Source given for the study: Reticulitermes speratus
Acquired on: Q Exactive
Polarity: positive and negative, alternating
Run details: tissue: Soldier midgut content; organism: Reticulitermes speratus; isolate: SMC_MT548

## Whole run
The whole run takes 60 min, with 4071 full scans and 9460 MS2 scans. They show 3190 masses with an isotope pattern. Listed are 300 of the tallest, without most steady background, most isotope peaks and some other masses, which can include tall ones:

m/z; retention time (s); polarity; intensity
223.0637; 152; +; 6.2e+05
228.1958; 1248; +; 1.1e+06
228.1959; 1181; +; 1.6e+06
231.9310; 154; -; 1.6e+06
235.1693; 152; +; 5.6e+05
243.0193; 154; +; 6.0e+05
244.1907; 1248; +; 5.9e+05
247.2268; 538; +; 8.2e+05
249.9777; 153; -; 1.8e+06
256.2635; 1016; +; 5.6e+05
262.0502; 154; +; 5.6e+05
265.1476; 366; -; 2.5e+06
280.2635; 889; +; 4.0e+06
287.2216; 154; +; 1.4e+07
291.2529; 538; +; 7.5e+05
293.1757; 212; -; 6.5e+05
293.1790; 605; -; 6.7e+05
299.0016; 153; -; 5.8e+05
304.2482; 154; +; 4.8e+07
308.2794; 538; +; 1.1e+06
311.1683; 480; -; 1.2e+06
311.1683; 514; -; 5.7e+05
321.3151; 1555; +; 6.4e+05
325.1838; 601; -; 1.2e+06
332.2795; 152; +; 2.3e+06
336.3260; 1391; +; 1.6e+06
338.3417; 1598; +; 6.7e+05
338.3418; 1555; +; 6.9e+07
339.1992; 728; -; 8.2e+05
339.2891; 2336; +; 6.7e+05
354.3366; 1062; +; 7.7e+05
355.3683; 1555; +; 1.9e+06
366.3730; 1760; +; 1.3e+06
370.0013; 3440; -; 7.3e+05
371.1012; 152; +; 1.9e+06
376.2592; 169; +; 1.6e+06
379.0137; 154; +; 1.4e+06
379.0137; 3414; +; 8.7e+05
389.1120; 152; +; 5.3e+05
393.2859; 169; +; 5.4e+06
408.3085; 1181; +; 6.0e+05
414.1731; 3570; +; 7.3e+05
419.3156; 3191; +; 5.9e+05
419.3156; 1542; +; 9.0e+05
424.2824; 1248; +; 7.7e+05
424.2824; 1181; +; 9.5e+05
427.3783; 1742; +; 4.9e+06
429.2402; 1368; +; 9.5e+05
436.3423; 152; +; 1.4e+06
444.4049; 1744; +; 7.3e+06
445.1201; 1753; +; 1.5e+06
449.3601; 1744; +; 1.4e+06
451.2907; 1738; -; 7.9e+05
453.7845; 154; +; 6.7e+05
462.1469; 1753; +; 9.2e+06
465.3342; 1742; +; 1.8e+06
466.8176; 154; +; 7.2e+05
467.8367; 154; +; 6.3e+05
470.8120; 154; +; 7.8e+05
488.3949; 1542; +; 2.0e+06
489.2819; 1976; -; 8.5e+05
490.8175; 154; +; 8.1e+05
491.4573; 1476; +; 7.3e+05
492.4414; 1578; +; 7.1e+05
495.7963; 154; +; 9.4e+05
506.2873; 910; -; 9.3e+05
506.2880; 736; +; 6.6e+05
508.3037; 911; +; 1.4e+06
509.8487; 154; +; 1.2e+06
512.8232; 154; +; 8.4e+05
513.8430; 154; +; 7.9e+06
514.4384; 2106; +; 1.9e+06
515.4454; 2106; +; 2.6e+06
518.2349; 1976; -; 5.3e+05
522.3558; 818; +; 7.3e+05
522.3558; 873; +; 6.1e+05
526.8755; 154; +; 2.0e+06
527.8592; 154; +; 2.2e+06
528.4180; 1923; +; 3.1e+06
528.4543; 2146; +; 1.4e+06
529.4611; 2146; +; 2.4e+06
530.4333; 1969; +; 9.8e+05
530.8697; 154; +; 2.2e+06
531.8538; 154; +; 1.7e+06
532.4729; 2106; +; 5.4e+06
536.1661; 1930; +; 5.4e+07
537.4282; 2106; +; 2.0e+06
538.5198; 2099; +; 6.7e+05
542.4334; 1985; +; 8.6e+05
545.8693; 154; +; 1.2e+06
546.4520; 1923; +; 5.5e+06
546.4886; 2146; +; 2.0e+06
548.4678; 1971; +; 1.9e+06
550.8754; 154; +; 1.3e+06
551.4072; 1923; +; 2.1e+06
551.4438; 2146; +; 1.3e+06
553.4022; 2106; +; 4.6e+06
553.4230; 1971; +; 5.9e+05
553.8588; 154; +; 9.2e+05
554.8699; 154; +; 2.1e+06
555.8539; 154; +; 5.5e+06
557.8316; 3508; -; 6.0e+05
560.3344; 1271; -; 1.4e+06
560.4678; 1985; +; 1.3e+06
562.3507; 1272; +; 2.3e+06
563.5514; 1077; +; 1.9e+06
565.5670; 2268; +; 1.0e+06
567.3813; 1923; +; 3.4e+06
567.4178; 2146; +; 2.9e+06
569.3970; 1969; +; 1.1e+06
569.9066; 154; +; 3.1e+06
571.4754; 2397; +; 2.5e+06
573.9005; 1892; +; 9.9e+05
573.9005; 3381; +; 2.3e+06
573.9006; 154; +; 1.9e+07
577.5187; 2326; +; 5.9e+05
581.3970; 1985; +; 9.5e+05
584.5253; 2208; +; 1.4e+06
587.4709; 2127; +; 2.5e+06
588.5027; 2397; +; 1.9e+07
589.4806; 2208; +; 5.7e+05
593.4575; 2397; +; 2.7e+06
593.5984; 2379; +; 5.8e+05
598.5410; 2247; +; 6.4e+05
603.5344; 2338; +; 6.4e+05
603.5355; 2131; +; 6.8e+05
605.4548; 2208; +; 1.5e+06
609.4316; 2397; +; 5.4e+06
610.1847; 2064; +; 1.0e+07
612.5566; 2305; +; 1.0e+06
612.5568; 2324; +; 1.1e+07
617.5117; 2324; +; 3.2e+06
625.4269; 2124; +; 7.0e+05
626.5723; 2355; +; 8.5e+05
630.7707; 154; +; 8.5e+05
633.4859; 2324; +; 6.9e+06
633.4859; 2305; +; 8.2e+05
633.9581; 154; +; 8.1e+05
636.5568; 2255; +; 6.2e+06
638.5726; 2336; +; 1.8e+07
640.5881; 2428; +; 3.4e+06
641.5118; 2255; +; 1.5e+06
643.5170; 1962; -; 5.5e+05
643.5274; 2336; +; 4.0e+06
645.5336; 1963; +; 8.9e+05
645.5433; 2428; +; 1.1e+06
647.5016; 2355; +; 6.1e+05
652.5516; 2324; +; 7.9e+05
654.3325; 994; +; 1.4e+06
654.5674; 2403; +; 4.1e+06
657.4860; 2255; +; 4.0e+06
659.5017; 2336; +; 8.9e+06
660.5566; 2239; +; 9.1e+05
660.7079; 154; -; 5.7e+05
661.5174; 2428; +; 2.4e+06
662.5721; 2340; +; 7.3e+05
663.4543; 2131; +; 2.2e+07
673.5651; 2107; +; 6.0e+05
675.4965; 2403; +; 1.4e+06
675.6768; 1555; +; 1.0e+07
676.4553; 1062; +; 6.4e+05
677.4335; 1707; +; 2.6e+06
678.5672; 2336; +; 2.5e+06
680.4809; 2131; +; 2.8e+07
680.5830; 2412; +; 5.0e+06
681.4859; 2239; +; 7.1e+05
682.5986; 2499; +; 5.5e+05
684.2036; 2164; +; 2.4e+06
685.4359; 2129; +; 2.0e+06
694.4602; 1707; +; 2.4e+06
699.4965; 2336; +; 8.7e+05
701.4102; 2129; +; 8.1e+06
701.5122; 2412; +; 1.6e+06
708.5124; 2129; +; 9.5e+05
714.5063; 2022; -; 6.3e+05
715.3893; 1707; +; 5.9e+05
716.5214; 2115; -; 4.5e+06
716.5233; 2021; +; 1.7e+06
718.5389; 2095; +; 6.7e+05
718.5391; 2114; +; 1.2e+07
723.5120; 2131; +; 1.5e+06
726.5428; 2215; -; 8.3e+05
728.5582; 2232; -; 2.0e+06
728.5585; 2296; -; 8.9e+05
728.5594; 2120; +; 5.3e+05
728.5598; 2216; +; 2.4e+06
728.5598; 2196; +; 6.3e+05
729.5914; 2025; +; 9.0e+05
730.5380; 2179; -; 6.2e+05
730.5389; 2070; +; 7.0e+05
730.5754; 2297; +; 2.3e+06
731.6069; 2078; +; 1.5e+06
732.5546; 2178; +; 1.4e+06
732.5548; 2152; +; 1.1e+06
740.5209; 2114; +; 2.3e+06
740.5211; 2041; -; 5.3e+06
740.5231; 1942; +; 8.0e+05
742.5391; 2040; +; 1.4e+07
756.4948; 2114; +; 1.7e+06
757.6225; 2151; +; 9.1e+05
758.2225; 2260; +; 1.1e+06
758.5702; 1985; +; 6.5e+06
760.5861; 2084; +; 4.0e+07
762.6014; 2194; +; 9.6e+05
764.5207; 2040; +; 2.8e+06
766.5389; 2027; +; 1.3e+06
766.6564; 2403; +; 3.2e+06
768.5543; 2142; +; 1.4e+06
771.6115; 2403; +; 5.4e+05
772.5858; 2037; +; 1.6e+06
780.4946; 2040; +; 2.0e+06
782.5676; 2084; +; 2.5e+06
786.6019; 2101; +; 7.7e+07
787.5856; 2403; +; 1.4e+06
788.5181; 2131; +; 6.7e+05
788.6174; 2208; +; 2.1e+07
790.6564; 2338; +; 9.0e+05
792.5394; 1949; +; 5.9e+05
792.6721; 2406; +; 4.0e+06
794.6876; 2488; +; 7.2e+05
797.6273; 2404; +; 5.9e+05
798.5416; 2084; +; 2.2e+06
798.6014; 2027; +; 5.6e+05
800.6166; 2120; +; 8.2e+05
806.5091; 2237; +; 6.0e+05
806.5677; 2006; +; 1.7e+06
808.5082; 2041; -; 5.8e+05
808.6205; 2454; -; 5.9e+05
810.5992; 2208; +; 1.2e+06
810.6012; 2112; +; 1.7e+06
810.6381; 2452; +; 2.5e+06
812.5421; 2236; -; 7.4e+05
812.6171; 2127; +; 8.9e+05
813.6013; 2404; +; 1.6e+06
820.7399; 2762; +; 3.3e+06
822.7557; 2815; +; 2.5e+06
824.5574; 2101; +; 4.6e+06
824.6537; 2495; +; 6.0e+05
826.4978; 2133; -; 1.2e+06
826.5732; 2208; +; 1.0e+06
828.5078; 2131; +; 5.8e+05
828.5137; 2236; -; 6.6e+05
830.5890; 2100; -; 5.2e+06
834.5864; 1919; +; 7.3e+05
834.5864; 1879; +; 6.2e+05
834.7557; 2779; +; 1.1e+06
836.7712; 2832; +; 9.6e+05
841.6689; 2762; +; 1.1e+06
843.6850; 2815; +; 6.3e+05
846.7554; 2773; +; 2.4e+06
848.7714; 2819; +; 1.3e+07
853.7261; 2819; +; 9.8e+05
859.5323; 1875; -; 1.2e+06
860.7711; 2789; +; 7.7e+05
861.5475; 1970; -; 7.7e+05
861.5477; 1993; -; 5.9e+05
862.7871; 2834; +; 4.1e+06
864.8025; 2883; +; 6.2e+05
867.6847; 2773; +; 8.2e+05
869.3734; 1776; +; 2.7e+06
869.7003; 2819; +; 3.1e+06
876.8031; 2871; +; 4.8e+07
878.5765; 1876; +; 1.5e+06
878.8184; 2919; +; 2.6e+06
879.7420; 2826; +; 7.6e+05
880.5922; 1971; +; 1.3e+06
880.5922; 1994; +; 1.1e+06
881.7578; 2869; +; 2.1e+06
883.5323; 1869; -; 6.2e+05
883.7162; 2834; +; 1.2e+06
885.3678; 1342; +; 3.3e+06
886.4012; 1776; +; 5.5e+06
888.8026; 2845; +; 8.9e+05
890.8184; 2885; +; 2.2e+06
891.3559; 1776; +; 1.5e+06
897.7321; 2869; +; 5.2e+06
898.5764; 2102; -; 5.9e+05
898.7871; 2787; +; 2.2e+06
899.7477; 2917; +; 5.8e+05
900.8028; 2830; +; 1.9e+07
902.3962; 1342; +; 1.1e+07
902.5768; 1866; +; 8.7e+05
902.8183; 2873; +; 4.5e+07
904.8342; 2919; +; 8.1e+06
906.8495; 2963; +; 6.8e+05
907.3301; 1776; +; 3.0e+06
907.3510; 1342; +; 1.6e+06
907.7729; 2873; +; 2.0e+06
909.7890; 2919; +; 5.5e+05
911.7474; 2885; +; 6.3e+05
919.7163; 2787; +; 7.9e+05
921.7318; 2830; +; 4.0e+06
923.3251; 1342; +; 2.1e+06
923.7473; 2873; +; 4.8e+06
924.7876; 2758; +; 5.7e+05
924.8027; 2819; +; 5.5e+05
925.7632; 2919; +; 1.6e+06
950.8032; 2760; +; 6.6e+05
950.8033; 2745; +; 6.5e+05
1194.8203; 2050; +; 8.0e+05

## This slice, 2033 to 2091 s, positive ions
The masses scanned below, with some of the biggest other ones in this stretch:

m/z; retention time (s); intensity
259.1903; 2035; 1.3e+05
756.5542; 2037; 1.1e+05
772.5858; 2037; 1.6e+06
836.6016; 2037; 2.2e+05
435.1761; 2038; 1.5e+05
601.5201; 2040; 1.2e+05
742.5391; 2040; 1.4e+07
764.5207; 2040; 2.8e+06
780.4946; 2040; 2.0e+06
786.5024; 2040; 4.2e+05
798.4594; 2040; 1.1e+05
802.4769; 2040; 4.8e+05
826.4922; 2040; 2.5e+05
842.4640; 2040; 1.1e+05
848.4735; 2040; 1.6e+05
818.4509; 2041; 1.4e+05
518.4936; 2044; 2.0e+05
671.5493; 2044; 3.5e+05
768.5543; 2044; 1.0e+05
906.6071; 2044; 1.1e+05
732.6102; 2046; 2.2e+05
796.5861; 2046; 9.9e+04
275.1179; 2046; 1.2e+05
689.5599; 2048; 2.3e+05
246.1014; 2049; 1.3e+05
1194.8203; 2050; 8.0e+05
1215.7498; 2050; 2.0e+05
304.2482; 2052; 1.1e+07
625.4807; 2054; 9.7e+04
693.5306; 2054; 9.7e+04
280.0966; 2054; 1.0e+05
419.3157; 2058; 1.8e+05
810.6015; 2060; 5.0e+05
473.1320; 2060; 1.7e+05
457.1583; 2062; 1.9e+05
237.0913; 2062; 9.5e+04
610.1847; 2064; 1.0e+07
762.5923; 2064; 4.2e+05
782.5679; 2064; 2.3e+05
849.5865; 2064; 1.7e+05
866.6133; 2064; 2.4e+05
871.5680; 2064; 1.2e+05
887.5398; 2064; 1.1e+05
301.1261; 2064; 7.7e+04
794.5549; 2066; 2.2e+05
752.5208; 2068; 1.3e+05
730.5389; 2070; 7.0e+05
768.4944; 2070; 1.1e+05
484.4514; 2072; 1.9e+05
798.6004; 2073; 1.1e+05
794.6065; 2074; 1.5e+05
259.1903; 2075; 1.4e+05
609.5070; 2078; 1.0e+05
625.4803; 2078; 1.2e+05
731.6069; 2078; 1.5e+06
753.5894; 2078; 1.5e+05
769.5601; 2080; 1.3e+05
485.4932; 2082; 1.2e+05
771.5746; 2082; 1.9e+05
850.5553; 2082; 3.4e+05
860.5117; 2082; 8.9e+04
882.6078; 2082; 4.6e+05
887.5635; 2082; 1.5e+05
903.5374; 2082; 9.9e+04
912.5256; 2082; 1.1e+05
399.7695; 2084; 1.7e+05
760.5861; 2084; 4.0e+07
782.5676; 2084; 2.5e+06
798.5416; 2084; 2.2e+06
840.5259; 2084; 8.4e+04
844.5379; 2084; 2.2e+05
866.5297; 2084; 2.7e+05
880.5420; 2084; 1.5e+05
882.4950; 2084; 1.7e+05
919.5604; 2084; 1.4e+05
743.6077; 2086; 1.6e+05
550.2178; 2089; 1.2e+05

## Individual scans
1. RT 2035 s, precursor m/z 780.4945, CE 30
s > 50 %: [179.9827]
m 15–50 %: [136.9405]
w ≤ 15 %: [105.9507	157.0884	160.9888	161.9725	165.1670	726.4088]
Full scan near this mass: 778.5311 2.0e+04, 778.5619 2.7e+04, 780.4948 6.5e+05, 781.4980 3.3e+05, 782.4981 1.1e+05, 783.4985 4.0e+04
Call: Probably PE 36:3, C41H76NO8P, as [M+K]+. This ion alone may not settle the call. Estimated probability 0.79.
Assigned peaks:
- 179.9827 C2H8KNO4P+
- 161.9725 C2H6KNO3P+

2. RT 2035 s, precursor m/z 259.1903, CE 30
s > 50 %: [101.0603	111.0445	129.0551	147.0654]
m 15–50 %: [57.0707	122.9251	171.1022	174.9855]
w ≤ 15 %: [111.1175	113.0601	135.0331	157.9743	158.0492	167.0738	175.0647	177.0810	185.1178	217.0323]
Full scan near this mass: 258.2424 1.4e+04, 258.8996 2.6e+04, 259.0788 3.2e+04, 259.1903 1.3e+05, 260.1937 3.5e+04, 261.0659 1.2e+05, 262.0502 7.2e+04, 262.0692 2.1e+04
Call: [M+H]+ of C14H26O4; best candidate, uncertain: dibutyladipate, CCCCOC(=O)CCCCC(=O)OCCCC. Estimated probability 0.54. Likely class: Fatty Acyls.
Structure candidates for C14H26O4 [M+H]+, most likely first:
- dibutyladipate, CCCCOC(=O)CCCCC(=O)OCCCC: 54%
- Diisobutyl adipate, CC(C)COC(=O)CCCCC(=O)OCC(C)C: 19%
- something else: 27%
Assigned peaks:
- 185.1178 C10H17O3+ (C4H10O lost)
- 171.1022 C9H15O3+ (C5H12O lost)
- 147.0654 C6H11O4+
- 129.0551 C6H9O3+
- 113.0601 C6H9O2+
- 111.1175 C8H15+
- 111.0445 C6H7O2+
- 101.0603 C5H9O2+
- 57.0707 C4H9+

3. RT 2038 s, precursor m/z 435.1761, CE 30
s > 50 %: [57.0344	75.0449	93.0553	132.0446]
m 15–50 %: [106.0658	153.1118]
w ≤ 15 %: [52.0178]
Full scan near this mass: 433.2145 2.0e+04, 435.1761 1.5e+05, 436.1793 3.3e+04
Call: Best ion formula, uncertain: C21H27N2O8+. Estimated probability 0.63.
Structure candidates for C21H26N2O8 [M+H]+, most likely first:
- O=C(Nc1ccc(Cc2ccc(NC(=O)OCC(O)CO)cc2)cc1)OCC(O)CO (in silico): 18%
- something else: 82%
Assigned peaks:
- 132.0446 C8H6NO+
- 106.0658 C7H8N+
- 93.0553 C3H9O3+
- 75.0449 C3H7O2+
- 57.0344 C3H5O+
- 52.0178 C3H2N+

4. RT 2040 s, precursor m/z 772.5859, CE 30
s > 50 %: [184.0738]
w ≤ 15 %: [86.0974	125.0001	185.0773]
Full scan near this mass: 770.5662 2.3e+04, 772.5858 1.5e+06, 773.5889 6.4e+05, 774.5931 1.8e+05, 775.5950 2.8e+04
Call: Composition C43H83NO8P+; not identified further. Estimated probability 1.00. Likely class: Glycerophospholipids.
Assigned peaks:
- 184.0738 C5H15NO4P+
- 86.0974 C5H12N+

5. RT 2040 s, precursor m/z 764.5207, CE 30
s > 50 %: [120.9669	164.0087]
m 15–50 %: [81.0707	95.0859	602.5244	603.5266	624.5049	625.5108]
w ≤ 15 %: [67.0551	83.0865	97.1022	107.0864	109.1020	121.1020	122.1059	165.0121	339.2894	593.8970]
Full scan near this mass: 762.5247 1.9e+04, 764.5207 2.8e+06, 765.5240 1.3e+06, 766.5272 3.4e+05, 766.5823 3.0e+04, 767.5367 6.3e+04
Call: Comes out with scan 1, and together they fit one molecule, C41H76NO8P, as [M+K]+ there and [M+Na]+ here. That would make the ion C41H76NNaO8P+.
Assigned peaks:
- 339.2894 C21H39O3+
- 164.0087 C2H8NNaO4P+
- 121.1020 C9H13+
- 109.1020 C8H13+
- 107.0864 C8H11+
- 97.1022 C7H13+
- 95.0859 C7H11+
- 83.0865 C6H11+
- 81.0707 C6H9+
- 67.0551 C5H7+

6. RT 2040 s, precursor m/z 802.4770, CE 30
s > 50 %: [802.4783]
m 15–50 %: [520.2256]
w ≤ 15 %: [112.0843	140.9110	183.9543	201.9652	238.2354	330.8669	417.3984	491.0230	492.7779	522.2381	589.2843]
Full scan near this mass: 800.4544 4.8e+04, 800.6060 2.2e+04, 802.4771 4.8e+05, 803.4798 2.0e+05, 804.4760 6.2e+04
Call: Composition C41H75KNNaO8P+; not identified further. This ion alone may not settle the call.

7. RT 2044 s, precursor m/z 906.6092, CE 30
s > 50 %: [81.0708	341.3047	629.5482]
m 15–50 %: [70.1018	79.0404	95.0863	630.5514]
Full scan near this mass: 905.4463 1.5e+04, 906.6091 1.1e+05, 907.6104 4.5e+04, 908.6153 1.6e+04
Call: Composition C47H89NO13P+; not identified further.

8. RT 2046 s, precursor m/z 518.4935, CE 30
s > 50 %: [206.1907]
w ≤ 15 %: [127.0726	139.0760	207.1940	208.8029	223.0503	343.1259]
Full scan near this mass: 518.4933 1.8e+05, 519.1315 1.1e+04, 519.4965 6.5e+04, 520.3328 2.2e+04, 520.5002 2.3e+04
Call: Best ion formula, uncertain: C34H64NO2+. Estimated probability 0.61.
Assigned peaks:
- 206.1907 C14H24N+

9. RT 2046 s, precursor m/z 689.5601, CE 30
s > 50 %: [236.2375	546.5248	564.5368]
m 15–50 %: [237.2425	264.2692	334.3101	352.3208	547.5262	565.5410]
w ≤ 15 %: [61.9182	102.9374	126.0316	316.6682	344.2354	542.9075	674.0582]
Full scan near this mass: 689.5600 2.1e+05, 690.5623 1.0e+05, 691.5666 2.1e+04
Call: Best ion formula, uncertain: C38H78N2O6P+. Estimated probability 0.57.
Assigned peaks:
- 564.5368 C36H70NO3+
- 546.5248 C36H68NO2+
- 344.2354 C18H35NO3P+
- 264.2692 C18H34N+
- 236.2375 C16H30N+
- 126.0316 C2H9NO3P+

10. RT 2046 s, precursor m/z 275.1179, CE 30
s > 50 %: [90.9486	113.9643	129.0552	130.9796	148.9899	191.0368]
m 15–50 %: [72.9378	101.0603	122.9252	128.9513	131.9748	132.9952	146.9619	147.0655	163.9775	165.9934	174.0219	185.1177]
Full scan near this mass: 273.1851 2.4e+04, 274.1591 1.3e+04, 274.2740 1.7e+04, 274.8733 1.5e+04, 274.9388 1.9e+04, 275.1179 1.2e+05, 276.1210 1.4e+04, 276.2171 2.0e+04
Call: Reads as iron adduct ion (FeC11H25NO3+). Estimated probability 0.91.

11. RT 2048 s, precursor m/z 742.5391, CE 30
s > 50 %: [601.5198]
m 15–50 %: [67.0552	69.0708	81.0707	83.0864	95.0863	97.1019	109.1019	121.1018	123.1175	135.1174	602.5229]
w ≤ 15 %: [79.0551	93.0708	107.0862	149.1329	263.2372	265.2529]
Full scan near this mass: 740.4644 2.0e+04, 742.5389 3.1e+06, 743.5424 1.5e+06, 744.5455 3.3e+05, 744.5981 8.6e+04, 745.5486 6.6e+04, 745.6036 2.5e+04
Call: This mass peaks at the same time as that of scan 1, and the two masses fit one molecule, C41H76NO8P, as [M+K]+ there and [M+H]+ here. Level 3: PE 36:3 | C41H76NO8P | [M+H]+.
Assigned peaks:
- 601.5198 C39H69O4+
- 265.2529 C18H33O+
- 263.2372 C18H31O+
- 149.1329 C11H17+
- 135.1174 C10H15+
- 123.1175 C9H15+
- 121.1018 C9H13+
- 109.1019 C8H13+
- 107.0862 C8H11+
- 97.1019 C7H13+
- 95.0863 C7H11+
- 93.0708 C7H9+
- 83.0864 C6H11+
- 81.0707 C6H9+
- 79.0551 C6H7+
- 69.0708 C5H9+
- 67.0552 C5H7+

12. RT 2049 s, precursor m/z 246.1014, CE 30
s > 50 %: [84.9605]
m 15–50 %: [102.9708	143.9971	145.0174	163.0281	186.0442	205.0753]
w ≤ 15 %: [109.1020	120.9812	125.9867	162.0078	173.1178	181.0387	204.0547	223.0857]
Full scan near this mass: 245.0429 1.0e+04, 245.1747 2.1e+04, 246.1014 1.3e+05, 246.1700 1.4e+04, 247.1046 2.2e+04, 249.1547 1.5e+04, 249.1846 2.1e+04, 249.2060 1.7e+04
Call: Reads as calcium adduct ion (CaC9H20NO4+). Estimated probability 0.85.

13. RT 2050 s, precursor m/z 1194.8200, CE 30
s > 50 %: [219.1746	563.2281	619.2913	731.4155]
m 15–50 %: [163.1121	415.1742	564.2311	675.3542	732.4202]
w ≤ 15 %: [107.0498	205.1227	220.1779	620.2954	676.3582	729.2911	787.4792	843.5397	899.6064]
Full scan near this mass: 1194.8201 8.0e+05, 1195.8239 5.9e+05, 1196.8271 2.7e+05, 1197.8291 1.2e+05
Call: Best ion formula, uncertain: C73H112NO12+.

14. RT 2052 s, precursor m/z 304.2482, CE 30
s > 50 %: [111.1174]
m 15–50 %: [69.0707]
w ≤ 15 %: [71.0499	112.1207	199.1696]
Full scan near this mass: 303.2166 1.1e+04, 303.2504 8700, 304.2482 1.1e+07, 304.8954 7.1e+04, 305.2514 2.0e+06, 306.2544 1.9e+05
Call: [M+NH4]+ of C16H30O4, probably 2,2,4-Trimethyl-1,3-pentadienol diisobutyrate, CC(C)C(=O)OCC(C)(C)C(OC(=O)C(C)C)C(C)C. Estimated probability 0.87. Likely class: Carboxylic acids and derivatives.
Structure candidates for C16H30O4 [M+NH4]+, most likely first:
- 2,2,4-Trimethyl-1,3-pentadienol diisobutyrate, CC(C)C(=O)OCC(C)(C)C(OC(=O)C(C)C)C(C)C: 87%
- (3-butanoyloxy-2,2,4-trimethylpentyl) butanoate, CCCC(=O)OCC(C)(C)C(OC(=O)CCC)C(C)C: 4%
- something else: 9%
Assigned peaks:
- 199.1696 C12H23O2+
- 111.1174 C8H15+
- 69.0707 C5H9+

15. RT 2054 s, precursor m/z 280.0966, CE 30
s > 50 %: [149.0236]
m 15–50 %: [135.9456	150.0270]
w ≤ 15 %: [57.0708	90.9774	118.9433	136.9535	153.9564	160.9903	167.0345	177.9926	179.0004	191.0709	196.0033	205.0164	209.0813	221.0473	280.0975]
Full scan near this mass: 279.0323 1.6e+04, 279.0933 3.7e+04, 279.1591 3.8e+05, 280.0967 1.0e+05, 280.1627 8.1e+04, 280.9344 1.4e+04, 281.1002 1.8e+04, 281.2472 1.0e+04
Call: Formula candidates: C17H14NO3+, score 0.38.

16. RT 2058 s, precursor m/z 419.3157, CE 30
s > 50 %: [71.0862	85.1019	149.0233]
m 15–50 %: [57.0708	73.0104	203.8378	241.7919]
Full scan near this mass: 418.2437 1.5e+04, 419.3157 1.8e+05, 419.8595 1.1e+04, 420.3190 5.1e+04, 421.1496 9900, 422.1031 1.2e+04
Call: C26H43O4+; most likely C26H42O4 as [M+H]+. No structure assigned. Estimated probability 0.96.
Assigned peaks:
- 149.0233 C8H5O3+
- 85.1019 C6H13+
- 71.0862 C5H11+
- 57.0708 C4H9+

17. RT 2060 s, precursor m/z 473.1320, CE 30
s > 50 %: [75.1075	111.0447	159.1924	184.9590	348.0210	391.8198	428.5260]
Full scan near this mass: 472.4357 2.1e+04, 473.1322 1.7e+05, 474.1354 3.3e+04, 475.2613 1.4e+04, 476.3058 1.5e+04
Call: Composition C21H26KN2O8+; not identified further. This ion alone may not settle the call. Much of the strong signal is not assigned to this ion.

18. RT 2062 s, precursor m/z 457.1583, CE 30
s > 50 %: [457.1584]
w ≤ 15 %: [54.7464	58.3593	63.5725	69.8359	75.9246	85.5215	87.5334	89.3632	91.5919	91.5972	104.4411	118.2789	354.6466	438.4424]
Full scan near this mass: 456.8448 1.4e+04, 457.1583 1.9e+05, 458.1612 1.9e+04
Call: Composition C21H26N2NaO8+; not identified further. This ion alone may not settle the call.

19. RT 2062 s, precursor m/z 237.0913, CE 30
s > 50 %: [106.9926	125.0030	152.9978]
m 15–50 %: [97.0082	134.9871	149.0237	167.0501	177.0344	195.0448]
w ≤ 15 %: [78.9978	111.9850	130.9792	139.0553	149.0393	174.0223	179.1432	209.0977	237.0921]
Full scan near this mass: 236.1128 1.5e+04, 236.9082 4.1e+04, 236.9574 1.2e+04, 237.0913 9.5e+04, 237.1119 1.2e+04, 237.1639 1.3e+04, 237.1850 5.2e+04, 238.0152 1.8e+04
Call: Unknown. The spectrum may be mixed.

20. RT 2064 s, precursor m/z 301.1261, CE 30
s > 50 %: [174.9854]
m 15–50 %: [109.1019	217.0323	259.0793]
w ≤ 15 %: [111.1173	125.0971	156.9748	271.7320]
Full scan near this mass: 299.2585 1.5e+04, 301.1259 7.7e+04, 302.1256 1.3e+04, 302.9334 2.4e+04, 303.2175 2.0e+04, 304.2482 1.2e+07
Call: Mass differences fit C3H6 to 259.0793. Formula candidates: C12H22NaO7+, score 0.32; C18H21O2S+, score 0.17.

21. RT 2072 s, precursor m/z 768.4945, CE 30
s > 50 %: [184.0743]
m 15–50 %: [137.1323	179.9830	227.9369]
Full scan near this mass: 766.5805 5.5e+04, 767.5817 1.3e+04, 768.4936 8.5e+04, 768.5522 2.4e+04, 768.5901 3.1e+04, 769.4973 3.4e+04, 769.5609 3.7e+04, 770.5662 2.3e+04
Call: Best ion formula, uncertain: C40H76KNO8P+.
Assigned peaks:
- 179.9830 C2H8KNO4P+
- 137.1323 C10H17+

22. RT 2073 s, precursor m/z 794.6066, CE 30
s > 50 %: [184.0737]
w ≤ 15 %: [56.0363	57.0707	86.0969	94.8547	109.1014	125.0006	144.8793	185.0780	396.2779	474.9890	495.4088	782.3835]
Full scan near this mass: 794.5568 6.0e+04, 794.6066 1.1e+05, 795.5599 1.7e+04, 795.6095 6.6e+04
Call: Lipid: PC O-38:5 (C46H84NO7P, [M+H]+).
Assigned peaks:
- 184.0737 C5H15NO4P+
- 125.0006 C2H6O4P+
- 86.0969 C5H12N+

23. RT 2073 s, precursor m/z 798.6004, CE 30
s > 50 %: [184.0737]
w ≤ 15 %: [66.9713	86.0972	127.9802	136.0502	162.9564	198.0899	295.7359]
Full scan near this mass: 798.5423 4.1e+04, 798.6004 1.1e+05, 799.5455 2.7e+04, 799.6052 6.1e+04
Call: Composition C45H85NO8P+; not identified further. Estimated probability 0.99. Likely class: Glycerophospholipids.
Assigned peaks:
- 198.0899 C6H17NO4P+
- 184.0737 C5H15NO4P+
- 86.0972 C5H12N+

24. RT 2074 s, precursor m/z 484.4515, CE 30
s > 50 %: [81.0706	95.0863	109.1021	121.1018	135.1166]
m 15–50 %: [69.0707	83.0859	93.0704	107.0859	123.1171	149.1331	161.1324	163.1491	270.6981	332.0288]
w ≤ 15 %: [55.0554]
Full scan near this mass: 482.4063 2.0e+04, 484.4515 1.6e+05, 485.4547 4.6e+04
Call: Composition C33H58NO+; not identified further. Estimated probability 0.92.
Assigned peaks:
- 163.1491 C12H19+
- 161.1324 C12H17+
- 149.1331 C11H17+
- 135.1166 C10H15+
- 123.1171 C9H15+
- 121.1018 C9H13+
- 109.1021 C8H13+
- 107.0859 C8H11+
- 95.0863 C7H11+
- 93.0704 C7H9+
- 83.0859 C6H11+
- 81.0706 C6H9+
- 69.0707 C5H9+

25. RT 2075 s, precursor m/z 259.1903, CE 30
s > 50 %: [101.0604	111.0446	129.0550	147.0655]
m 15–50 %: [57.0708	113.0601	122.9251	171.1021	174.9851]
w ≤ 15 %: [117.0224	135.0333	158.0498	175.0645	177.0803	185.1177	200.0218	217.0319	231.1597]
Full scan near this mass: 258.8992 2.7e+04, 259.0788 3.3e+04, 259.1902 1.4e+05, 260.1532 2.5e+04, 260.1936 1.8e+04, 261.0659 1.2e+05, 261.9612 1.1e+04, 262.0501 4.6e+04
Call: Tentative: dibutyladipate (C14H26O4, [M+H]+), C(=O)(CCCCC(=O)OCCCC)OCCCC, or a close isomer.
Assigned peaks:
- 185.1177 C10H17O3+ (C4H10O lost)
- 147.0655 C6H11O4+
- 129.0550 C6H9O3+
- 111.0446 C6H7O2+
- 101.0604 C5H9O2+

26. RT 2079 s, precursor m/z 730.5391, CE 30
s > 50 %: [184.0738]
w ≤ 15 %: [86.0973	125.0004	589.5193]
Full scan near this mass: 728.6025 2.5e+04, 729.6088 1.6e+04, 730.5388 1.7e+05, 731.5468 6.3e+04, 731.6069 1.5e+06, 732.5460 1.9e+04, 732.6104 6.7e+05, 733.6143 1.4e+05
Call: Appears at about the same time as scan 21, and together they fit one molecule, C40H76NO8P, as [M+K]+ there and [M+H]+ here. [M+H]+ of PC 32:2, C40H76NO8P (rule-based lipid annotation).
Assigned peaks:
- 184.0738 C5H15NO4P+
- 86.0973 C5H12N+

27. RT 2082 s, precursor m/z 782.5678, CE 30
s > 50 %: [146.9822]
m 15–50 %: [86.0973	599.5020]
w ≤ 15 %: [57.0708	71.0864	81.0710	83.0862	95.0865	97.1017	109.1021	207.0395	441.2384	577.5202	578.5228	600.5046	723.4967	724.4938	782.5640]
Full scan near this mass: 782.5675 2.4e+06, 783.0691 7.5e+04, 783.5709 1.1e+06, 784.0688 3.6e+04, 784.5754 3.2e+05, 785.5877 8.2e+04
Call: [M+Na]+ of PC 34:1, C42H82NO8P. Estimated probability 0.93.
Assigned peaks:
- 782.5640 C42H82NNaO8P+ (precursor)
- 723.4967 C39H73NaO8P+ (C3H9N lost)
- 599.5020 C37H68NaO4+
- 577.5202 C37H69O4+
- 207.0395 C5H13NaO5P+
- 146.9822 C2H5NaO4P+
- 109.1021 C8H13+
- 95.0865 C7H11+
- 86.0973 C5H12N+

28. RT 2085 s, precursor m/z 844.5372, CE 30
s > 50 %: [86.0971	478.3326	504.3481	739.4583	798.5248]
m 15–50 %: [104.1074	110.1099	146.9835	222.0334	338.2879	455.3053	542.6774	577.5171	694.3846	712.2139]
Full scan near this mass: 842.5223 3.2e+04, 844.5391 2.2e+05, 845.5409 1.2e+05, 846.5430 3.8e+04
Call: No annotation.

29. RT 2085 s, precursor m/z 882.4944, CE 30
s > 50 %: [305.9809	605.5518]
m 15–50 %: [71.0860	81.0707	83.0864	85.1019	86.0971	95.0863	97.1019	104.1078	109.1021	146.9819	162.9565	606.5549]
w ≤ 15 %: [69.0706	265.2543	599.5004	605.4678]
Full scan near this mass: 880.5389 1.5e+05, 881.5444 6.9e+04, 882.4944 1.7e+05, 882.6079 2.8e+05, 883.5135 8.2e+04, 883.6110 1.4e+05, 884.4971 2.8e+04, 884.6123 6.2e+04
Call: Unassigned. The spectrum may be mixed.

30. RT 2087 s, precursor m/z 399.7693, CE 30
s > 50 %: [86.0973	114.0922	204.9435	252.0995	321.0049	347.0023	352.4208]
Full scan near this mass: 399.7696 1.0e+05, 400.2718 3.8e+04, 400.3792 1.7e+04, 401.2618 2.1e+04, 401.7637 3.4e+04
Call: Reads as multiply charged ion. This ion alone may not settle the call. Estimated probability 0.90.

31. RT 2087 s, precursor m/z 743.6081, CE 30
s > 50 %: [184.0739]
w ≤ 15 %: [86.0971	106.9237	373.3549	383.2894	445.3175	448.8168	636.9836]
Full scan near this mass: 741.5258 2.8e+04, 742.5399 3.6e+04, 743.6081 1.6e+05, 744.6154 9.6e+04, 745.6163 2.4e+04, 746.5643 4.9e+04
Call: Level 3: SM 37:2;O2 | C42H83N2O6P | [M+H]+.
Assigned peaks:
- 184.0739 C5H15NO4P+

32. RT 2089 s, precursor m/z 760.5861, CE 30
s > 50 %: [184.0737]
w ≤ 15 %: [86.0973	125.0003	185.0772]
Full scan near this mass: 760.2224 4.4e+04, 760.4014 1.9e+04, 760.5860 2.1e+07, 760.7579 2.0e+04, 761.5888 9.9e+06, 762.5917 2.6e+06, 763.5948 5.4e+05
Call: Appears at about the same time as scan 27, and the two masses fit one molecule, C42H82NO8P, as [M+Na]+ there and [M+H]+ here. Level 3: PC 34:1 | C42H82NO8P | [M+H]+.
Assigned peaks:
- 184.0737 C5H15NO4P+
- 86.0973 C5H12N+

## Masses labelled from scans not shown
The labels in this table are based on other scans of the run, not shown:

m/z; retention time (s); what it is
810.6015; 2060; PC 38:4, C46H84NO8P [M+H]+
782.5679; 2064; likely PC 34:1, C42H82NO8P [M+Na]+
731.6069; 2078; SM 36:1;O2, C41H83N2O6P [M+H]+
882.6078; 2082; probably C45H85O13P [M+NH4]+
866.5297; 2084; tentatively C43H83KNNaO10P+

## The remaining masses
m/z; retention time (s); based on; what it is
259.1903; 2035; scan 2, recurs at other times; tentatively dibutyladipate, C14H26O4 [M+H]+, usually a lab contaminant (perhaps background, or a peak's tail)
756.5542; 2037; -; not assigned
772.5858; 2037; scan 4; C43H83NO8P+
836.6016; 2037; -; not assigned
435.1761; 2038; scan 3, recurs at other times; tentatively C21H27N2O8+ (perhaps background, or a peak's tail)
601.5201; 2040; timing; probably an in-source fragment of the molecule that gives 742.5391 (PE 36:3)
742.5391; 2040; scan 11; PE 36:3, C41H76NO8P [M+H]+
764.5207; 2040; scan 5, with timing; probably [M+Na]+ of the molecule that gives 742.5391 (PE 36:3)
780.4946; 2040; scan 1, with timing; probably [M+K]+ of the molecule that gives 742.5391 (PE 36:3)
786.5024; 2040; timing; probably [M+2Na-H]+ of the molecule that gives 742.5391 (PE 36:3)
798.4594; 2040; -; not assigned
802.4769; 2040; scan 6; probably C41H75KNNaO8P+
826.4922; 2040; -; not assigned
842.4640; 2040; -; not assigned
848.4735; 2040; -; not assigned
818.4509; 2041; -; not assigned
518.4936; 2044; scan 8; tentatively C34H64NO2+
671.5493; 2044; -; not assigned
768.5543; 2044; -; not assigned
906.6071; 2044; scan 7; probably C47H89NO13P+
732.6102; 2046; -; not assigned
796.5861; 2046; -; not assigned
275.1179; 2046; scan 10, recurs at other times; probably an iron adduct ion (perhaps background, or a peak's tail)
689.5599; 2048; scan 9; tentatively C38H78N2O6P+
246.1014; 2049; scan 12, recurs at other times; probably a calcium adduct ion (perhaps background, or a peak's tail)
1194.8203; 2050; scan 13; tentatively C73H112NO12+
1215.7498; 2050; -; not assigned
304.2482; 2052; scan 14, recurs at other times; likely 2,2,4-Trimethyl-1,3-pentadienol diisobutyrate, C16H30O4 [M+NH4]+, usually a lab contaminant (perhaps background, or a peak's tail)
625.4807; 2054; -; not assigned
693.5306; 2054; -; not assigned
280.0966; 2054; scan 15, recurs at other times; not assigned (perhaps background, or a peak's tail)
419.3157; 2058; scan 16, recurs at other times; probably C26H42O4 [M+H]+ (perhaps background, or a peak's tail)
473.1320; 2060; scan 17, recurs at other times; probably C21H26KN2O8+ (the spectrum may be mixed) (perhaps background, or a peak's tail)
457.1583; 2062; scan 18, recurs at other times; probably C21H26N2NaO8+ (perhaps background, or a peak's tail)
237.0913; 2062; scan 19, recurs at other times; not assigned (perhaps background, or a peak's tail)
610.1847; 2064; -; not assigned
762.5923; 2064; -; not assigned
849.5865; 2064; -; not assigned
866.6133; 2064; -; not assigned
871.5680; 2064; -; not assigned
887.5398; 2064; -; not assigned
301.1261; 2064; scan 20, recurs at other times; not assigned (perhaps background, or a peak's tail)
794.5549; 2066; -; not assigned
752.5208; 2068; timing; probably [M+Na]+ of the molecule that gives 730.5389 (PC 32:2)
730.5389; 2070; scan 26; PC 32:2, C40H76NO8P [M+H]+
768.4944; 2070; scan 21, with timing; probably [M+K]+ of the molecule that gives 730.5389 (PC 32:2)
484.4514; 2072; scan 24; C33H58NO+
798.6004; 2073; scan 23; C45H85NO8P+
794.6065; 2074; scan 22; PC O-38:5, C46H84NO7P [M+H]+
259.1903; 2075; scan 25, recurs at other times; tentatively dibutyladipate or an isomer, C14H26O4 [M+H]+, usually a lab contaminant (perhaps background, or a peak's tail)
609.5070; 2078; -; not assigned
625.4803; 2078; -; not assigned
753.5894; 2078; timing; probably [M+Na]+ of the molecule that gives 731.6069 (SM 36:1;O2)
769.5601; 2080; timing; probably [M+K]+ of the molecule that gives 731.6069 (SM 36:1;O2)
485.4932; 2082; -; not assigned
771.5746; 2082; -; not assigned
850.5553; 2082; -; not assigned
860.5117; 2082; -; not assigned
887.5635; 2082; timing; probably [M+Na]+ of the molecule that gives 882.6078 (C45H85O13P)
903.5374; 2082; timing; probably [M+K]+ of the molecule that gives 882.6078 (C45H85O13P)
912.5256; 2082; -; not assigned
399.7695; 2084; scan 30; probably a multiply charged ion
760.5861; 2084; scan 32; PC 34:1, C42H82NO8P [M+H]+
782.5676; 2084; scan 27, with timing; probably [M+Na]+ of the molecule that gives 760.5861 (PC 34:1)
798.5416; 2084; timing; probably [M+K]+ of the molecule that gives 760.5861 (PC 34:1)
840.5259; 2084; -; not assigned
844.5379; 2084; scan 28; not assigned
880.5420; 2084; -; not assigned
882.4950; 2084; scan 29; not assigned
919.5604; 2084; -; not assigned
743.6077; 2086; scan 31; SM 37:2;O2, C42H83N2O6P [M+H]+
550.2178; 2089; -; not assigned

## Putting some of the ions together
- At 2040 s, 5 masses probably come from one molecule, PE 36:3 (C41H76NO8P): 742.5391 [M+H]+, 764.5207 [M+Na]+, 780.4946 [M+K]+, 786.5024 [M+2Na-H]+ and 601.5201 fragment.
- At 2070 s, 3 masses probably come from one molecule, PC 32:2 (C40H76NO8P): 730.5389 [M+H]+, 752.5208 [M+Na]+ and 768.4944 [M+K]+.
- At 2078 s, 3 masses probably come from one molecule, SM 36:1;O2 (C41H83N2O6P): 731.6069 [M+H]+, 753.5894 [M+Na]+ and 769.5601 [M+K]+.
- At 2082 s, 3 masses probably come from one molecule, C45H85O13P: 882.6078 [M+NH4]+, 887.5635 [M+Na]+ and 903.5374 [M+K]+.
- At 2084 s, 3 masses probably come from one molecule, PC 34:1 (C42H82NO8P): 760.5861 [M+H]+, 782.5676 [M+Na]+ and 798.5416 [M+K]+.